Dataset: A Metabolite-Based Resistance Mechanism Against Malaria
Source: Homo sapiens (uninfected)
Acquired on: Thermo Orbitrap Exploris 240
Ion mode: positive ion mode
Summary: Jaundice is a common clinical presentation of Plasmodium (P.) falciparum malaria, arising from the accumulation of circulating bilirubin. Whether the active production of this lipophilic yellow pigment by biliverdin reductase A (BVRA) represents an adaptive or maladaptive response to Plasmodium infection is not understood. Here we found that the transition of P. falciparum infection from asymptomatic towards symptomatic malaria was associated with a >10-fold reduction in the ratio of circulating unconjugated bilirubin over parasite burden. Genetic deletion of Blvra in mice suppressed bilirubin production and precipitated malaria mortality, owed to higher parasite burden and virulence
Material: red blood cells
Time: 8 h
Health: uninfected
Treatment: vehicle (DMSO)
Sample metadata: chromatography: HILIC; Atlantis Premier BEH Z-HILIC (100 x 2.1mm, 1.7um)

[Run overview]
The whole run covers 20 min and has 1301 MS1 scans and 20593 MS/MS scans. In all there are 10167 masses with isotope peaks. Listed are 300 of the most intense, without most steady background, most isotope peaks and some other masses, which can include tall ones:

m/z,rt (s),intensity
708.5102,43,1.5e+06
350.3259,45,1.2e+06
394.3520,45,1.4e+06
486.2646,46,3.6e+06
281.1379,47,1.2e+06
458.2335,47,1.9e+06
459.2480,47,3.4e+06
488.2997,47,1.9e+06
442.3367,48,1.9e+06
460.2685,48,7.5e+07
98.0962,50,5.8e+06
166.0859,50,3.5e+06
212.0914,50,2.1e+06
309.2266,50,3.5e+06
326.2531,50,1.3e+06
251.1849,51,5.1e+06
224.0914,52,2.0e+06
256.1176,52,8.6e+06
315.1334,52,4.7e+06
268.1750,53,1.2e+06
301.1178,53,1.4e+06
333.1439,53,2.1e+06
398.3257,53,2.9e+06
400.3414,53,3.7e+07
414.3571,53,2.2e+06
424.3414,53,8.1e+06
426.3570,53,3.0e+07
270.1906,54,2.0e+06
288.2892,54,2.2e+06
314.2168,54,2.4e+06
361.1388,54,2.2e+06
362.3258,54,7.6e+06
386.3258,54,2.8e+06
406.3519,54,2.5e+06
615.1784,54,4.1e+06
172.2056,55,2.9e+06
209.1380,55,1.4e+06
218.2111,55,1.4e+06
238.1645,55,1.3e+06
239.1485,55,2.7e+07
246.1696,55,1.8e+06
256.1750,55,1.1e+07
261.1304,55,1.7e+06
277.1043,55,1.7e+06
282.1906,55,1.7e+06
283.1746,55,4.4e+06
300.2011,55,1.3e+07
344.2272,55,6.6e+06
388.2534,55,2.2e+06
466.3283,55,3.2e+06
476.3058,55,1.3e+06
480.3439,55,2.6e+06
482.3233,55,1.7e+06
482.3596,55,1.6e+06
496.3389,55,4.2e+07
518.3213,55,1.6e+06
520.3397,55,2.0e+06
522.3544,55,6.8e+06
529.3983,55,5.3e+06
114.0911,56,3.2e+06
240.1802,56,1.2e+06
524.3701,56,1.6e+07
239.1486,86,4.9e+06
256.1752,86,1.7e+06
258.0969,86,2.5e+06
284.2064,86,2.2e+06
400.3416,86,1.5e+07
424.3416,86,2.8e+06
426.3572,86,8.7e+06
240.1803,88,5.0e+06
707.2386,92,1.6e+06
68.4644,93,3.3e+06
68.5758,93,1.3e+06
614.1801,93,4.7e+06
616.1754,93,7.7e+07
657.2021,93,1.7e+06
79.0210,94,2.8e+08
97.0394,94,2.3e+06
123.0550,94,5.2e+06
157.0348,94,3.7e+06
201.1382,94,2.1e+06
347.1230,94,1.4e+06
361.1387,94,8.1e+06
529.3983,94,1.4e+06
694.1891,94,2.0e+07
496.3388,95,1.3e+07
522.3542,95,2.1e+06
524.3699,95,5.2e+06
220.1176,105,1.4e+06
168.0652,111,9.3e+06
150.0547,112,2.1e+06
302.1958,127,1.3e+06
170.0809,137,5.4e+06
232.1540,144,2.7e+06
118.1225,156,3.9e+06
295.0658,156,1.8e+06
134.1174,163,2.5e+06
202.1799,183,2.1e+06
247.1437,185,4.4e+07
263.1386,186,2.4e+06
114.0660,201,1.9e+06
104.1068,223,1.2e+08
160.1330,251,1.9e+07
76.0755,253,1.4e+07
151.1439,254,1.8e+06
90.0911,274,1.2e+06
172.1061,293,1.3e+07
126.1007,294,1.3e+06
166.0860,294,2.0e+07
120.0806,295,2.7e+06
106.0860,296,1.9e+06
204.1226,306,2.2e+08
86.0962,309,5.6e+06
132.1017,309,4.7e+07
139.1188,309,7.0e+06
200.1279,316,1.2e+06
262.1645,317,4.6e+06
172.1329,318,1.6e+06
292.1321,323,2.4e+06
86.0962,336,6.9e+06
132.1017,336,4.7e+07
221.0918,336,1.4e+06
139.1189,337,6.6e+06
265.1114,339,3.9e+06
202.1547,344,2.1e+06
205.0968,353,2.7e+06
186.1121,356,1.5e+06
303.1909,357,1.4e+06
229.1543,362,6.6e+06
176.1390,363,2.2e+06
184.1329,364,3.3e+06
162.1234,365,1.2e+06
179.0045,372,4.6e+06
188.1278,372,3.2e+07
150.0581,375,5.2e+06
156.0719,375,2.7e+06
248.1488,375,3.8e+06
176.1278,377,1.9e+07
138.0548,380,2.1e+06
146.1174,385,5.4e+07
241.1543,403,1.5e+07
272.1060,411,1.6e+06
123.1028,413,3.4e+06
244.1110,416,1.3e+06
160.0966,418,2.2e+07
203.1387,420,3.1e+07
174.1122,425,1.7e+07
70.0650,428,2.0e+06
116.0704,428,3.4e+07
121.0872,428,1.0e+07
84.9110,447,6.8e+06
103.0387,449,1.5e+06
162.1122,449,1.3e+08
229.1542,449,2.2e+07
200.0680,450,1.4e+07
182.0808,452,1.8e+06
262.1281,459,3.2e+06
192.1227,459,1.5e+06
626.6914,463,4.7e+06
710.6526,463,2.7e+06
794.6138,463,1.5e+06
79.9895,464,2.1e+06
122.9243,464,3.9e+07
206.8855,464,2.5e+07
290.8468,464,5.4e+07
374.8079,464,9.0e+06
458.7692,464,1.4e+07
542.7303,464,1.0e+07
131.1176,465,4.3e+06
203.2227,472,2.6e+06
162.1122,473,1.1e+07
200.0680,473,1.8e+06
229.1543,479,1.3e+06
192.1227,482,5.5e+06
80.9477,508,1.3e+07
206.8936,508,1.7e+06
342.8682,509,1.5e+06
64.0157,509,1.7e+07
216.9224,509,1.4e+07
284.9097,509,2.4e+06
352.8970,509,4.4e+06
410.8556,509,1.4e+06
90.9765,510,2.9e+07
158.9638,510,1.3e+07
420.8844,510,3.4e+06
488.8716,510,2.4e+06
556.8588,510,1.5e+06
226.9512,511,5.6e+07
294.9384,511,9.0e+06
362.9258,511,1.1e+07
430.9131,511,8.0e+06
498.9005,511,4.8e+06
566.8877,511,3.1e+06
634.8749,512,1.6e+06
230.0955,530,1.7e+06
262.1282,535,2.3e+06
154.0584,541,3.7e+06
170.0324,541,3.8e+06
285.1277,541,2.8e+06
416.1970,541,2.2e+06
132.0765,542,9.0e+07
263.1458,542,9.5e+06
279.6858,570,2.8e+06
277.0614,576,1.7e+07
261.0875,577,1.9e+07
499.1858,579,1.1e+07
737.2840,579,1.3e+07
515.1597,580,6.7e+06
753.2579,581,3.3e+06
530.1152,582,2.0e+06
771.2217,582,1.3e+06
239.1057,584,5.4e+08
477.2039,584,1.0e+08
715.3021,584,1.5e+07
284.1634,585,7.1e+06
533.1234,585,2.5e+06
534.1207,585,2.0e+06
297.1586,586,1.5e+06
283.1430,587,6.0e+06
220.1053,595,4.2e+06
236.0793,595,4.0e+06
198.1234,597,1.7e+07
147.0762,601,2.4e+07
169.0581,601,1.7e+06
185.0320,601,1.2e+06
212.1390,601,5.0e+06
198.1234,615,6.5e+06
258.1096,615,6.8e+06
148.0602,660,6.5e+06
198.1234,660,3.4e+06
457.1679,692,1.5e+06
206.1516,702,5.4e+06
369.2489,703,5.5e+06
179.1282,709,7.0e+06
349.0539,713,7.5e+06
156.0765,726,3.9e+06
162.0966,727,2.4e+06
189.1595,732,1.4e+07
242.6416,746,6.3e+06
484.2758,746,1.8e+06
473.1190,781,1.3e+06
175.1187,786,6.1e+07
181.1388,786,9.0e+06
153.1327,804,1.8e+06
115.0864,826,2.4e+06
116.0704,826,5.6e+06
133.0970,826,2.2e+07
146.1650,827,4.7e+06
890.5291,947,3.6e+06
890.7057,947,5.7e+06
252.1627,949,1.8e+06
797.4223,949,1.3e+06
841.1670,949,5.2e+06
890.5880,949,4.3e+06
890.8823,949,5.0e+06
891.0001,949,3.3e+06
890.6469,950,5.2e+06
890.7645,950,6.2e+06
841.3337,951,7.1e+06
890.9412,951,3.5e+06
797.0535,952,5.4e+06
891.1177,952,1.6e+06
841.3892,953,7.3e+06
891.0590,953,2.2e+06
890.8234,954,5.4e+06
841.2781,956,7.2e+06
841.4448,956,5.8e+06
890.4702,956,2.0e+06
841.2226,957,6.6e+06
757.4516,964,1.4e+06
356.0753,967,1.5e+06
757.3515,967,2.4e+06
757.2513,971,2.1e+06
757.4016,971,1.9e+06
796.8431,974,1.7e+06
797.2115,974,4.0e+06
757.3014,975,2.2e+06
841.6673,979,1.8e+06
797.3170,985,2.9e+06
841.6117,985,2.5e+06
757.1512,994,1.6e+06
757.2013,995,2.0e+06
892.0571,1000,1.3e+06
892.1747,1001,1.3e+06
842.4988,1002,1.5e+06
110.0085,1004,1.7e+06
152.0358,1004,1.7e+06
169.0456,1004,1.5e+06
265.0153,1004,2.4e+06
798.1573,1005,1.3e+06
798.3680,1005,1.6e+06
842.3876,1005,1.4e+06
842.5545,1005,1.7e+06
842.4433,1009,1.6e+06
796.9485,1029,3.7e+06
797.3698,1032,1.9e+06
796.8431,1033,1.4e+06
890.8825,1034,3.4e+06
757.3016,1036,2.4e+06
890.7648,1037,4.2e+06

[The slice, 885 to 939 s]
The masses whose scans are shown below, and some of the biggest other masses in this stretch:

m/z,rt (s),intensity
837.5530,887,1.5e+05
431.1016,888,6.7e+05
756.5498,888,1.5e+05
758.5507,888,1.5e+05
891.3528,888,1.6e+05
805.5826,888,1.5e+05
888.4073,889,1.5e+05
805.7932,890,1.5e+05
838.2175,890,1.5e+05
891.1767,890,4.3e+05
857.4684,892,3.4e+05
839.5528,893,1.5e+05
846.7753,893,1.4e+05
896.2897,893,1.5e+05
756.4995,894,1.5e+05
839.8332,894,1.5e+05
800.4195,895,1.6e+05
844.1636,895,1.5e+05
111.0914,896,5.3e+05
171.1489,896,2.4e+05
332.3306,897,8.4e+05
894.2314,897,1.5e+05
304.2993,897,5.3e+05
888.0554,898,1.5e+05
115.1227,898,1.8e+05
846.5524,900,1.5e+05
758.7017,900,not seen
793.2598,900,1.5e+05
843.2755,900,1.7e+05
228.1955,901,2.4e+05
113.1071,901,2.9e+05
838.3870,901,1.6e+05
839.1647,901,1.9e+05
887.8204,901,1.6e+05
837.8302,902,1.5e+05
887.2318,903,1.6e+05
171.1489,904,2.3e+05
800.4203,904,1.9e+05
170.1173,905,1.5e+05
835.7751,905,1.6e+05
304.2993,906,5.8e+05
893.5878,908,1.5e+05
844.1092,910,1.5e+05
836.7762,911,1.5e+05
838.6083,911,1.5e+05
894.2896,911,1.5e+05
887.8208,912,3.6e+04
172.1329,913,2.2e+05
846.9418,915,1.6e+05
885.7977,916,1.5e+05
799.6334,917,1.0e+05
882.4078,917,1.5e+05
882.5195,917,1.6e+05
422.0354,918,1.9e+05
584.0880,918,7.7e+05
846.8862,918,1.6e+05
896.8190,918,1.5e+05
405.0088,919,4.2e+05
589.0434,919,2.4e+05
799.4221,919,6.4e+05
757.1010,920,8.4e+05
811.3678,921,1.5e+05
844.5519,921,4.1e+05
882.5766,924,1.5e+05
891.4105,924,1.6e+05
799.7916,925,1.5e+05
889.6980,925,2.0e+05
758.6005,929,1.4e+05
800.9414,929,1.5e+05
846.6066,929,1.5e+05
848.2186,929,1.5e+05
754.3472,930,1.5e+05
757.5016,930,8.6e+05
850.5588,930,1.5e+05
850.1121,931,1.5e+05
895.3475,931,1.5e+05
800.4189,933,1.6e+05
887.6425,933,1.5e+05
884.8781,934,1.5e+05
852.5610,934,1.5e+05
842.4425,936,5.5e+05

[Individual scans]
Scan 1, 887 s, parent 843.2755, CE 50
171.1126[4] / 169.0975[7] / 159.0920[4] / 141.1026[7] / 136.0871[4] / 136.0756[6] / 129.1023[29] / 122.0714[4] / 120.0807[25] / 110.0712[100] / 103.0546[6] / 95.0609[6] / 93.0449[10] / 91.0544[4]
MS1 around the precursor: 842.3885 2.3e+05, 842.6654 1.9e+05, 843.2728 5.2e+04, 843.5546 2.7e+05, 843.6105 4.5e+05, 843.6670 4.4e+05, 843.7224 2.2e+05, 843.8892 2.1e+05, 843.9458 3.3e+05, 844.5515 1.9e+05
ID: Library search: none. No confident formula. By mass alone: 169.0975 C8H13N2O2+, 141.1026 C7H13N2O+, 136.0756 C8H10NO+, 129.1023 C6H13N2O+, 120.0807 C8H10N+, 110.0712 C5H8N3+, 103.0546 C8H7+, 93.0449 C5H5N2+. The spectrum may be mixed.

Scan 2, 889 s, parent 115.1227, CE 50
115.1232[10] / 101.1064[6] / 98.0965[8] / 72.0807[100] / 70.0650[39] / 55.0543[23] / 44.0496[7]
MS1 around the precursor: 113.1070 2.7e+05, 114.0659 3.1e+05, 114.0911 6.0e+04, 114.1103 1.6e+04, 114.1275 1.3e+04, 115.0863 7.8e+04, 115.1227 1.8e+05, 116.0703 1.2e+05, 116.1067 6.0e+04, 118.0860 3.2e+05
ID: C6H15N2+; most likely C6H14N2 as [M+H]+. No structure assigned. Confidence 0.74.
Peak assignments: 115.1232 precursor; 101.1064 C5H13N2+ (loss of CH2); 98.0965 C6H12N+ (loss of NH3); 72.0807 C4H10N+ (loss of C2H5N); 70.0650 C4H8N+ (loss of C2H7N); 55.0543 C4H7+ (loss of C2H8N2); 44.0496 C2H6N+ (loss of C4H9N)
Candidates for C6H14N2 [M+H]+, with the chance of each: 2,4,5-trimethylimidazolidine, CC1NC(C)C(C)N1 0.05; 2-methyl-1,3-diazepane, CC1NCCCCN1 0.04; N'-ethenylbutane-1,4-diamine, C=CNCCCCN 0.04; 2-(aziridin-1-yl)-2-methylpropan-1-amine, CC(C)(CN)N1CC1 0.03; other 0.84

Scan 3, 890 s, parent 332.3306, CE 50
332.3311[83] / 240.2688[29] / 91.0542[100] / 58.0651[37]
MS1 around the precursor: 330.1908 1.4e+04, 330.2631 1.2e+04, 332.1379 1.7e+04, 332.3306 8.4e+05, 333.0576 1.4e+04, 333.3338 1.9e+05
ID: Benzyl-dimethyl-tetradecylammonium, CCCCCCCCCCCCCC[N+](C)(C)Cc1ccccc1 or a close isomer (C23H42N, [M]+). Confidence 0.97. Class: Benzene and substituted derivatives.
Peak assignments: 332.3311 precursor; 240.2688 C16H34N+ (loss of C7H8); 91.0542 C7H7+; 58.0651 C3H8N+

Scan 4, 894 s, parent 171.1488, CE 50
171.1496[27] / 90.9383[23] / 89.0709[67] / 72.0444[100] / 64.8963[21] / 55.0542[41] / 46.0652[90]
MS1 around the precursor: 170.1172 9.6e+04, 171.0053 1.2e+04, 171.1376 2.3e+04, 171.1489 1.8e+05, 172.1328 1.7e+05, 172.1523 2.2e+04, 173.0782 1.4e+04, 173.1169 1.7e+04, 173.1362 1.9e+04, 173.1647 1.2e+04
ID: 3-Cyclohexyl-1,1-dimethylurea, CN(C)C(=O)NC1CCCCC1; C9H18N2O, [M+H]+. No standard was run. Confidence 0.90. Class: Organic carbonic acids and derivatives.
Peak assignments: 171.1496 precursor; 89.0709 C3H9N2O+ (loss of C6H10); 72.0444 C3H6NO+ (loss of C6H13N); 55.0542 C4H7+; 46.0652 C2H8N+
Candidates for C9H18N2O [M+H]+, with the chance of each: 3-Cyclohexyl-1,1-dimethylurea, CN(C)C(=O)NC1CCCCC1 0.90; other 0.10

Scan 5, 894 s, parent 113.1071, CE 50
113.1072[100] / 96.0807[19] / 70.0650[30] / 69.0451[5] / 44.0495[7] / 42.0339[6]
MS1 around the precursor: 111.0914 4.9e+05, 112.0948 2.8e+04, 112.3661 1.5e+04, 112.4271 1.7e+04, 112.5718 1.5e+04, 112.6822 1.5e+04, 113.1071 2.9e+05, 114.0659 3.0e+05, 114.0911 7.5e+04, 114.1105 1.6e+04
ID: Composition C6H13N2+; not identified further. Confidence 1.00.
Peak assignments: 113.1072 precursor; 96.0807 C6H10N+ (loss of NH3); 70.0650 C4H8N+ (loss of C2H5N); 69.0451 C3H5N2+ (loss of C3H8); 44.0495 C2H6N+ (loss of C4H7N); 42.0339 C2H4N+ (loss of C4H9N)

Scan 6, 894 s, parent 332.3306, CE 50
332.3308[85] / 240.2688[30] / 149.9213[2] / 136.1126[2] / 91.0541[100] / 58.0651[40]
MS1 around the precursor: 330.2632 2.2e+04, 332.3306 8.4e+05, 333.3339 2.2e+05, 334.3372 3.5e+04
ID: Composition C23H42N+; not identified further. Confidence 1.00. Class: Benzene and substituted derivatives.
Peak assignments: 332.3308 precursor; 240.2688 C16H34N+ (loss of C7H8); 91.0541 C7H7+; 58.0651 C3H8N+

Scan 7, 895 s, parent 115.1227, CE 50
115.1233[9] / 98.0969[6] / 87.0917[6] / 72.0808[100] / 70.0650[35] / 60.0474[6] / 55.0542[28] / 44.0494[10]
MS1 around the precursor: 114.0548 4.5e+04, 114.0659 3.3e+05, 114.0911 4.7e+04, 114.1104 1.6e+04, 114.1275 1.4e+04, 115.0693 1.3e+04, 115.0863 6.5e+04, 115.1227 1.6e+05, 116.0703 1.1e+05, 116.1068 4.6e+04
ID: C6H15N2+; most likely C6H14N2 as [M+H]+. No structure assigned. Confidence 0.74.
Peak assignments: 115.1233 precursor; 98.0969 C6H12N+ (loss of NH3); 87.0917 C4H11N2+ (loss of C2H4); 72.0808 C4H10N+ (loss of C2H5N); 70.0650 C4H8N+ (loss of C2H7N); 55.0542 C4H7+ (loss of C2H8N2); 44.0494 C2H6N+ (loss of C4H9N)
Candidates for C6H14N2 [M+H]+, with the chance of each: 2,4,5-trimethylimidazolidine, CC1NC(C)C(C)N1 0.05; 2-methyl-1,3-diazepane, CC1NCCCCN1 0.04; N'-ethenylbutane-1,4-diamine, C=CNCCCCN 0.04; 2-(aziridin-1-yl)-2-methylpropan-1-amine, CC(C)(CN)N1CC1 0.03; other 0.84

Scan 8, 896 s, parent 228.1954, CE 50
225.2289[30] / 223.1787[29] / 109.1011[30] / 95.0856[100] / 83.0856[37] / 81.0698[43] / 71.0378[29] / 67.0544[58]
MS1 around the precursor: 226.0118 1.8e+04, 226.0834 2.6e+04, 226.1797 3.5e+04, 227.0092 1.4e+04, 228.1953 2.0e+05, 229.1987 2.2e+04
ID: Composition C13H26NO2+; not identified further. Confidence 1.00.
Peak assignments: 109.1011 C8H13+; 95.0856 C7H11+; 83.0856 C6H11+; 81.0698 C6H9+; 67.0544 C5H7+

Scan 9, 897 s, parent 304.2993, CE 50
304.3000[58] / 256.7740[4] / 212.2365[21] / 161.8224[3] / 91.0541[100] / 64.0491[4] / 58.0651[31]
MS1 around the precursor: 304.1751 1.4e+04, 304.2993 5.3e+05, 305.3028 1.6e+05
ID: Composition C21H38N+; not identified further. Confidence 1.00. Class: Benzene and substituted derivatives.
Peak assignments: 304.3000 precursor; 212.2365 C14H30N+ (loss of C7H8); 91.0541 C7H7+; 58.0651 C3H8N+

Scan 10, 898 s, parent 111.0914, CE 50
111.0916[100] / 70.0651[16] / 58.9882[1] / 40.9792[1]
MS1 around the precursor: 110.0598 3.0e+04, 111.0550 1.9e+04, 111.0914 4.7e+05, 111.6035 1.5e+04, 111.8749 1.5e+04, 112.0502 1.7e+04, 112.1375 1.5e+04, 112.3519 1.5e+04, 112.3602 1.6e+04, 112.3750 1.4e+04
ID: Composition C6H11N2+; not identified further. Confidence 0.99.
Peak assignments: 111.0916 precursor; 70.0651 C4H8N+ (loss of C2H3N)

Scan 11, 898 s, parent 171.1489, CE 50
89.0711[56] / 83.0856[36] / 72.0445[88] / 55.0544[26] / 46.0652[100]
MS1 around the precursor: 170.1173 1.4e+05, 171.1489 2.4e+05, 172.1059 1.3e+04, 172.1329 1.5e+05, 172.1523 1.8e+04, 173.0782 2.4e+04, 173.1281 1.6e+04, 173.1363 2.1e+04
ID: 3-Cyclohexyl-1,1-dimethylurea, CN(C)C(=O)NC1CCCCC1; C9H18N2O, [M+H]+. No standard was run. Confidence 0.92. Class: Organic carbonic acids and derivatives.
Peak assignments: 89.0711 C3H9N2O+ (loss of C6H10); 83.0856 C6H11+ (*C1CCCCC1); 72.0445 C3H6NO+ (loss of C6H13N); 55.0544 C4H7+; 46.0652 C2H8N+
Candidates for C9H18N2O [M+H]+, with the chance of each: 3-Cyclohexyl-1,1-dimethylurea, CN(C)C(=O)NC1CCCCC1 0.92; other 0.08

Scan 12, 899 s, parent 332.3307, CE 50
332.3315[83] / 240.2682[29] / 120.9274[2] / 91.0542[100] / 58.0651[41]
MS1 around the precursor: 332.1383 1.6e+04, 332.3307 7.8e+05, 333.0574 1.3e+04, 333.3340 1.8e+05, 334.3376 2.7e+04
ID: Benzyl-dimethyl-tetradecylammonium, CCCCCCCCCCCCCC[N+](C)(C)Cc1ccccc1 or a close isomer (C23H42N, [M]+). Confidence 0.97. Class: Benzene and substituted derivatives.
Peak assignments: 332.3315 precursor; 240.2682 C16H34N+ (loss of C7H8); 91.0542 C7H7+; 58.0651 C3H8N+

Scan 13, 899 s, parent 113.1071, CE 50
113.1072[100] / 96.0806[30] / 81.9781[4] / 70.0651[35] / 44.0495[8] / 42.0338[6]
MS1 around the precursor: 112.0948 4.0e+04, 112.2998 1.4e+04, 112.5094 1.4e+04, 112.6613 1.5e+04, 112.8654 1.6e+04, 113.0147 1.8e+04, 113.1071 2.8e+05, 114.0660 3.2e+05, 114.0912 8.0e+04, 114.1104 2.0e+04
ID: Composition C6H13N2+; not identified further. Confidence 1.00.
Peak assignments: 113.1072 precursor; 96.0806 C6H10N+ (loss of NH3); 70.0651 C4H8N+ (loss of C2H5N); 44.0495 C2H6N+ (loss of C4H7N); 42.0338 C2H4N+ (loss of C4H9N)

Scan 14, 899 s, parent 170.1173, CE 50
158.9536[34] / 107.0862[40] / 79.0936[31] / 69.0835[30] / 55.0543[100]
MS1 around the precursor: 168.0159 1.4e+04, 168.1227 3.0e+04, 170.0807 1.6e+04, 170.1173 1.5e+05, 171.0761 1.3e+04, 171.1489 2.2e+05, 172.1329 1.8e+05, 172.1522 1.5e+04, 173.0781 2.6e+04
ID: Composition C9H16NO2+; not identified further. Confidence 1.00.
Peak assignments: 107.0862 C8H11+ (loss of CH5NO2); 55.0543 C4H7+

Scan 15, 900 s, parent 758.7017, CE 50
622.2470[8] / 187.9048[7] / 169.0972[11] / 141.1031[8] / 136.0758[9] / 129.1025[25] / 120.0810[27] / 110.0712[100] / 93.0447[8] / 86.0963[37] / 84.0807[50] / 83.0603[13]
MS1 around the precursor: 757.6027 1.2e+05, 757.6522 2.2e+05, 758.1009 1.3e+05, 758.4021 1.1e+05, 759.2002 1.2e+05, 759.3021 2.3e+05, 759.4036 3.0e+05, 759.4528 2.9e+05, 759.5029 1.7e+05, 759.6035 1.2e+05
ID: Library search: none. No confident formula. By mass alone: 169.0972 C8H13N2O2+, 136.0758 C8H10NO+, 129.1025 C6H13N2O+, 120.0810 C8H10N+, 110.0712 C5H8N3+, 93.0447 C5H5N2+, 86.0963 C5H12N+, 84.0807 C5H10N+, 83.0603 C4H7N2+.

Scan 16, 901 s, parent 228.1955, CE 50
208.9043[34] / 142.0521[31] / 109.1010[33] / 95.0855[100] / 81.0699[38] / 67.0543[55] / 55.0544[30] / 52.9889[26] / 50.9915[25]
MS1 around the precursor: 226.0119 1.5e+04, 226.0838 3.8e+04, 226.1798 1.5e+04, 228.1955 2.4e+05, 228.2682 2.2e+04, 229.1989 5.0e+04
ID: Composition C13H26NO2+; not identified further. Confidence 1.00.
Peak assignments: 109.1010 C8H13+; 95.0855 C7H11+; 81.0699 C6H9+; 67.0543 C5H7+; 55.0544 C4H7+

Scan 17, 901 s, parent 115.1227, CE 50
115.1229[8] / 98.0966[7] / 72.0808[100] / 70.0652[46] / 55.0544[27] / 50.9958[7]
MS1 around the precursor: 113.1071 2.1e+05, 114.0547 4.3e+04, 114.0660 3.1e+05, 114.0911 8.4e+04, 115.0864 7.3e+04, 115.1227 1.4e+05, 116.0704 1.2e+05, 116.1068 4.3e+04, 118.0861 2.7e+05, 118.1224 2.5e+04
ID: C6H15N2+; most likely C6H14N2 as [M+H]+. No structure assigned. Confidence 0.74.
Peak assignments: 115.1229 precursor; 98.0966 C6H12N+ (loss of NH3); 72.0808 C4H10N+ (loss of C2H5N); 70.0652 C4H8N+ (loss of C2H7N); 55.0544 C4H7+ (loss of C2H8N2)
Candidates for C6H14N2 [M+H]+, with the chance of each: 2,4,5-trimethylimidazolidine, CC1NC(C)C(C)N1 0.05; 2-methyl-1,3-diazepane, CC1NCCCCN1 0.04; N'-ethenylbutane-1,4-diamine, C=CNCCCCN 0.04; 2-(aziridin-1-yl)-2-methylpropan-1-amine, CC(C)(CN)N1CC1 0.03; other 0.84

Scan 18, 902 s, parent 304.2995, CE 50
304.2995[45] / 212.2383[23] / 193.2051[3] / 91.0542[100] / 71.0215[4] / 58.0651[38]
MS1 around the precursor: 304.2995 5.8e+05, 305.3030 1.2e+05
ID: Benzododecinium, CCCCCCCCCCCC[N+](C)(C)Cc1ccccc1 or a close isomer (C21H38N, [M]+). Confidence 0.97. Class: Benzene and substituted derivatives.
Peak assignments: 304.2995 precursor; 91.0542 C7H7+; 58.0651 C3H8N+

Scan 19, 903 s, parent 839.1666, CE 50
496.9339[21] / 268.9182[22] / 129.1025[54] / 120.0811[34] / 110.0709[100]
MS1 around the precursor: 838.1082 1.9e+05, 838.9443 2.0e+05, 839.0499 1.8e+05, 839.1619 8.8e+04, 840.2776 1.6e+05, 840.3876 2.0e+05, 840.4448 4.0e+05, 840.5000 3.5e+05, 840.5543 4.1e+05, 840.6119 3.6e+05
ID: Tentative composition C25H43N7O17P3S+. The selected precursor is its M+1 isotope peak. Confidence 0.77. The spectrum may be mixed.

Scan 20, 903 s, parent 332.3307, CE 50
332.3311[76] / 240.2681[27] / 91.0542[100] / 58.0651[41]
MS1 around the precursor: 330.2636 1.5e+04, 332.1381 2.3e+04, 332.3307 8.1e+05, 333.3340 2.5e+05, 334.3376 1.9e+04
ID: Benzyl-dimethyl-tetradecylammonium, CCCCCCCCCCCCCC[N+](C)(C)Cc1ccccc1 or a close isomer (C23H42N, [M]+). Confidence 0.97. Class: Benzene and substituted derivatives.
Peak assignments: 332.3311 precursor; 240.2681 C16H34N+ (loss of C7H8); 91.0542 C7H7+; 58.0651 C3H8N+

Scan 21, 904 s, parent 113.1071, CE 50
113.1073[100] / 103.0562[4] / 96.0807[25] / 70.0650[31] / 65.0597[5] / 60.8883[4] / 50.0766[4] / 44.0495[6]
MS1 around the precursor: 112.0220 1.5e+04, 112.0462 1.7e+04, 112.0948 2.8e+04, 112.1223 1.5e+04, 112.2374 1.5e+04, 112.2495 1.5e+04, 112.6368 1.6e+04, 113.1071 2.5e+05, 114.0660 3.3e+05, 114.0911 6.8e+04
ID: Composition C6H13N2+; not identified further. Confidence 1.00.
Peak assignments: 113.1073 precursor; 96.0807 C6H10N+ (loss of NH3); 70.0650 C4H8N+ (loss of C2H5N); 44.0495 C2H6N+ (loss of C4H7N)
Candidates for C6H12N2 [M+H]+, with the chance of each: 2,4,5-trimethyl-2,3-dihydro-1H-imidazole, CC1=C(C)NC(C)N1 0.06; 5,6-dimethyl-1,2,3,6-tetrahydropyrazine, CC1=NCCNC1C 0.06; 1,2,3,6,7,8-hexahydro-1,4-diazocine, C1=NCCNCCC1 0.06; 1-[(2R)-pyrrolidin-2-yl]ethanimine, CC(=N)C1CCCN1 0.03; other 0.79

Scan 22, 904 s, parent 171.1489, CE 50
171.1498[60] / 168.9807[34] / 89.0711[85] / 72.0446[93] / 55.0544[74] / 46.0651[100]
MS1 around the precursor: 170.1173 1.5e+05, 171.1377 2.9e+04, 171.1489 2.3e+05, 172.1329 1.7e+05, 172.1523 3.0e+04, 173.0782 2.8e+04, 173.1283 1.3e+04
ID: C9H19N2O+; most likely C9H18N2O as [M+H]+. No structure assigned. Confidence 0.92.
Peak assignments: 171.1498 precursor; 89.0711 C3H9N2O+ (loss of C6H10); 72.0446 C3H6NO+ (loss of C6H13N); 55.0544 C4H7+; 46.0651 C2H8N+
Candidates for C9H18N2O [M+H]+, with the chance of each: 3-Cyclohexyl-1,1-dimethylurea, CN(C)C(=O)NC1CCCCC1 0.42; other 0.58

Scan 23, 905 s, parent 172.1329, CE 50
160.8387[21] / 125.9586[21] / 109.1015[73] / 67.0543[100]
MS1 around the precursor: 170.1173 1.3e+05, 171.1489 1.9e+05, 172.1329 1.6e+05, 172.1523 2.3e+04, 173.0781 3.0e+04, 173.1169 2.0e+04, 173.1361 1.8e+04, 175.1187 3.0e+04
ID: Composition C9H18NO2+; not identified further. Confidence 0.99.
Peak assignments: 109.1015 C8H13+ (loss of CH5NO2); 67.0543 C5H7+

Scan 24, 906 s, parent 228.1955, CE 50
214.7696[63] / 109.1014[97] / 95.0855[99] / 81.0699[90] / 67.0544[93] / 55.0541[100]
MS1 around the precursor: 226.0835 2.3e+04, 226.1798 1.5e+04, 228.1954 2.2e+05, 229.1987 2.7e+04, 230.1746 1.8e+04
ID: Composition C13H26NO2+; not identified further. Confidence 1.00.
Peak assignments: 109.1014 C8H13+; 95.0855 C7H11+; 81.0699 C6H9+; 67.0544 C5H7+; 55.0541 C4H7+

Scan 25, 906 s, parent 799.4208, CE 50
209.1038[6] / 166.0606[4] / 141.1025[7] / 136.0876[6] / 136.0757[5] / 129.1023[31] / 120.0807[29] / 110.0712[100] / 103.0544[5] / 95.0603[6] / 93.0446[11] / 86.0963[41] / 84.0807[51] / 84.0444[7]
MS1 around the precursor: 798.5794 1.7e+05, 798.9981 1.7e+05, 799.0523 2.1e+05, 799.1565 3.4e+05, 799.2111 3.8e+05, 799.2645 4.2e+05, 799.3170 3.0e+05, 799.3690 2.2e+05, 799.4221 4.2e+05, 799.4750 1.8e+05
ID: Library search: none. No confident formula. By mass alone: 141.1025 C7H13N2O+, 136.0757 C8H10NO+, 129.1023 C6H13N2O+, 120.0807 C8H10N+, 110.0712 C5H8N3+, 95.0603 C5H7N2+, 93.0446 C5H5N2+, 86.0963 C5H12N+, 84.0807 C5H10N+, 84.0444 C4H6NO+. The spectrum may be mixed.

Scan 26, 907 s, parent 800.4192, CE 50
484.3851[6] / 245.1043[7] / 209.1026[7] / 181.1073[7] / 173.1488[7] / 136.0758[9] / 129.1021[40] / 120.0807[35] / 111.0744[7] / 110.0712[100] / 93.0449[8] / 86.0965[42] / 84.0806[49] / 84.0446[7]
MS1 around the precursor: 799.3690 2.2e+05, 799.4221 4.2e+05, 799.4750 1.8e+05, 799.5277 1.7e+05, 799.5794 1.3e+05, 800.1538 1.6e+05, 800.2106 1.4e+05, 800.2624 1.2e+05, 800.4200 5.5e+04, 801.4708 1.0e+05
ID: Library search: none. No confident formula. By mass alone: 136.0758 C8H10NO+, 129.1021 C6H13N2O+, 120.0807 C8H10N+, 110.0712 C5H8N3+, 93.0449 C5H5N2+, 86.0965 C5H12N+, 84.0806 C5H10N+, 84.0446 C4H6NO+. The spectrum may be mixed.

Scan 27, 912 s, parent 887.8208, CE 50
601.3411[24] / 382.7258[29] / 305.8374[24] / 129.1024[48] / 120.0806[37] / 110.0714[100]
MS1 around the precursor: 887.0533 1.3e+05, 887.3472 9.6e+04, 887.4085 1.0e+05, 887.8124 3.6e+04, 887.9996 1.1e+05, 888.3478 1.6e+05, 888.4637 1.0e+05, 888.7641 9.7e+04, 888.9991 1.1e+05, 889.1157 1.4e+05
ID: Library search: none. No confident formula. By mass alone: 129.1024 C6H13N2O+, 120.0806 C8H10N+, 110.0714 C5H8N3+. The spectrum may be mixed.

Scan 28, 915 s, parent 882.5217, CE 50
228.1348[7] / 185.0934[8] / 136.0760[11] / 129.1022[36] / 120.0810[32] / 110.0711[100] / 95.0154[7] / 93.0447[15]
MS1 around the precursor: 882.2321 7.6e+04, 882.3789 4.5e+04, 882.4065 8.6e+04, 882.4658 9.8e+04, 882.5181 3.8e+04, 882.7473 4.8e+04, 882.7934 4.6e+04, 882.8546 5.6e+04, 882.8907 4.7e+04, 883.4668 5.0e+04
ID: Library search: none. No confident formula. By mass alone: 136.0760 C8H10NO+, 129.1022 C6H13N2O+, 120.0810 C8H10N+, 110.0711 C5H8N3+, 93.0447 C5H5N2+. The spectrum may be mixed.

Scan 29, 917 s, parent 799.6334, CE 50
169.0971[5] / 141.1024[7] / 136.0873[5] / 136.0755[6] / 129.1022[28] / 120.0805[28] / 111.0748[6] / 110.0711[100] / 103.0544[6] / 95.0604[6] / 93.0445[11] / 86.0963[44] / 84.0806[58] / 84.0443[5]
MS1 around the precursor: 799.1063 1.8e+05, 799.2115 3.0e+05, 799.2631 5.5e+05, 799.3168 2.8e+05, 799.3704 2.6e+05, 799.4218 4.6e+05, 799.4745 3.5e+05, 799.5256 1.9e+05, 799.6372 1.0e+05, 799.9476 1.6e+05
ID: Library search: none. No confident formula. By mass alone: 141.1024 C7H13N2O+, 136.0755 C8H10NO+, 129.1022 C6H13N2O+, 120.0805 C8H10N+, 110.0711 C5H8N3+, 103.0544 C8H7+, 95.0604 C5H7N2+, 93.0445 C5H5N2+, 86.0963 C5H12N+, 84.0806 C5H10N+, 84.0443 C4H6NO+. The spectrum may be mixed.

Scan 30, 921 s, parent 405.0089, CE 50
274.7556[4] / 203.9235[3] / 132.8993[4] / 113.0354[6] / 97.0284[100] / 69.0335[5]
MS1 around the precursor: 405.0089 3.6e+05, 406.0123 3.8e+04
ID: Uridine 5'-diphosphate, O=c1ccn(C2OC(COP(=O)(O)OP(=O)(O)O)C(O)C2O)c(=O)[nH]1 or a close isomer (C9H14N2O12P2, [M+H]+). Confidence 0.96. Class: Pyrimidine nucleotides.
Peak assignments: 97.0284 C5H5O2+; 69.0335 C4H5O+

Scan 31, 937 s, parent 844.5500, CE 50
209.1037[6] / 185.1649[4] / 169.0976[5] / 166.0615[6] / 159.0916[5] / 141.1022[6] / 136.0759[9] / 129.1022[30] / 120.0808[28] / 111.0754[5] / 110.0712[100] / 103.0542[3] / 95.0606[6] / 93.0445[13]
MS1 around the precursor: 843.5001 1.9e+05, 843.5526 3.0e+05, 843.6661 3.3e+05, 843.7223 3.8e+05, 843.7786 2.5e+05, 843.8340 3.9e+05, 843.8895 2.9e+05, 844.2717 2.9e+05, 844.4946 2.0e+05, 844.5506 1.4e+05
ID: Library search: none. No confident formula. By mass alone: 159.0916 C10H11N2+, 141.1022 C7H13N2O+, 136.0759 C8H10NO+, 129.1022 C6H13N2O+, 120.0808 C8H10N+, 110.0712 C5H8N3+, 95.0606 C5H7N2+, 93.0445 C5H5N2+. The spectrum may be mixed.

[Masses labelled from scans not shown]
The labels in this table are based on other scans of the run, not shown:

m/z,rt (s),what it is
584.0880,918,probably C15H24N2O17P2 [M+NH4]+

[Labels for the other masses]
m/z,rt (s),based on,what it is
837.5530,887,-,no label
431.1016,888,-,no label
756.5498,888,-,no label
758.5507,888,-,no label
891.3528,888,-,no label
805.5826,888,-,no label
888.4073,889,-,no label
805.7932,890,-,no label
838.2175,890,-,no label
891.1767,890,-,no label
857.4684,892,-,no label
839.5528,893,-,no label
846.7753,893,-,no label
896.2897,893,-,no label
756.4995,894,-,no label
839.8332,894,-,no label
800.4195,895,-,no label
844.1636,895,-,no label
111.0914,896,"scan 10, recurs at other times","C6H11N2+ (perhaps background, or a peak's tail)"
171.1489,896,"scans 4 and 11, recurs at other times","3-Cyclohexyl-1,1-dimethylurea, C9H18N2O [M+H]+ (perhaps background, or a peak's tail)"
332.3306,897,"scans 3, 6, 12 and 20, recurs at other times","Benzyl-dimethyl-tetradecylammonium or an isomer, C23H42N [M]+, usually a lab contaminant (perhaps background, or a peak's tail)"
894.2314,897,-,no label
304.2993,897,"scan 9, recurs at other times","C21H38N+ (perhaps background, or a peak's tail)"
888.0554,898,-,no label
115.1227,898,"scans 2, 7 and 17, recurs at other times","probably C6H14N2 [M+H]+ (perhaps background, or a peak's tail)"
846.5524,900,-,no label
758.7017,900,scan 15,no label
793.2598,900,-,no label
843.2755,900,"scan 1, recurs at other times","no label (perhaps background, or a peak's tail)"
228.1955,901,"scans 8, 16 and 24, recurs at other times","C13H26NO2+ (perhaps background, or a peak's tail)"
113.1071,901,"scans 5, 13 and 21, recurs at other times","C6H13N2+ (perhaps background, or a peak's tail)"
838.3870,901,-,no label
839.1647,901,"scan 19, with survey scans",probably an isotope peak of 838.6656
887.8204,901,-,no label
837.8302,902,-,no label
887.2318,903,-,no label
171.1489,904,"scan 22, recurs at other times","probably C9H18N2O [M+H]+ (perhaps background, or a peak's tail)"
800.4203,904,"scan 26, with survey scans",probably an isotope peak of 798.4215
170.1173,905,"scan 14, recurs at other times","C9H16NO2+ (perhaps background, or a peak's tail)"
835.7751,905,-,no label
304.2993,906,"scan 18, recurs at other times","Benzododecinium or an isomer, C21H38N [M]+, usually a lab contaminant (perhaps background, or a peak's tail)"
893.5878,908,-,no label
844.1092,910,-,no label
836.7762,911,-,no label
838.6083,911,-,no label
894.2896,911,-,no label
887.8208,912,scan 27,no label
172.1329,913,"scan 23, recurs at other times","C9H18NO2+ (perhaps background, or a peak's tail)"
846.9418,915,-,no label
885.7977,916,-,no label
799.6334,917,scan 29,no label
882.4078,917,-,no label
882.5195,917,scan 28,no label
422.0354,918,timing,probably [M+NH4]+ of the molecule that gives 405.0088 (Uridine 5'-diphosphate or an isomer)
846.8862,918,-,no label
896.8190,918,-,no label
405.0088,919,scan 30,"Uridine 5'-diphosphate or an isomer, C9H14N2O12P2 [M+H]+"
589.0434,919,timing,probably [M+Na]+ of the molecule that gives 584.0880 (C15H24N2O17P2)
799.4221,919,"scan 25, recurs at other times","no label (perhaps background, or a peak's tail)"
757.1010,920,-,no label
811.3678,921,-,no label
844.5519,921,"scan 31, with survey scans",probably an isotope peak of 844.2188
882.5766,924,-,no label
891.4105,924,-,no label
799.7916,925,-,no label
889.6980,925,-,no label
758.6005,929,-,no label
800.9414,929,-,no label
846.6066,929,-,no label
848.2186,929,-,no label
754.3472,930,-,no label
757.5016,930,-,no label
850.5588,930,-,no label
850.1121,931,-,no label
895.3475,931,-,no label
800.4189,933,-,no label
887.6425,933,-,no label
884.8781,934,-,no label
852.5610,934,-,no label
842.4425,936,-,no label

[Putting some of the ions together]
- At 918 s, 2 masses probably come from one molecule, C15H24N2O17P2: 584.0880 [M+NH4]+ and 589.0434 [M+Na]+.
- At 919 s, 2 masses probably come from one molecule, Uridine 5'-diphosphate or an isomer (C9H14N2O12P2): 405.0088 [M+H]+ and 422.0354 [M+NH4]+.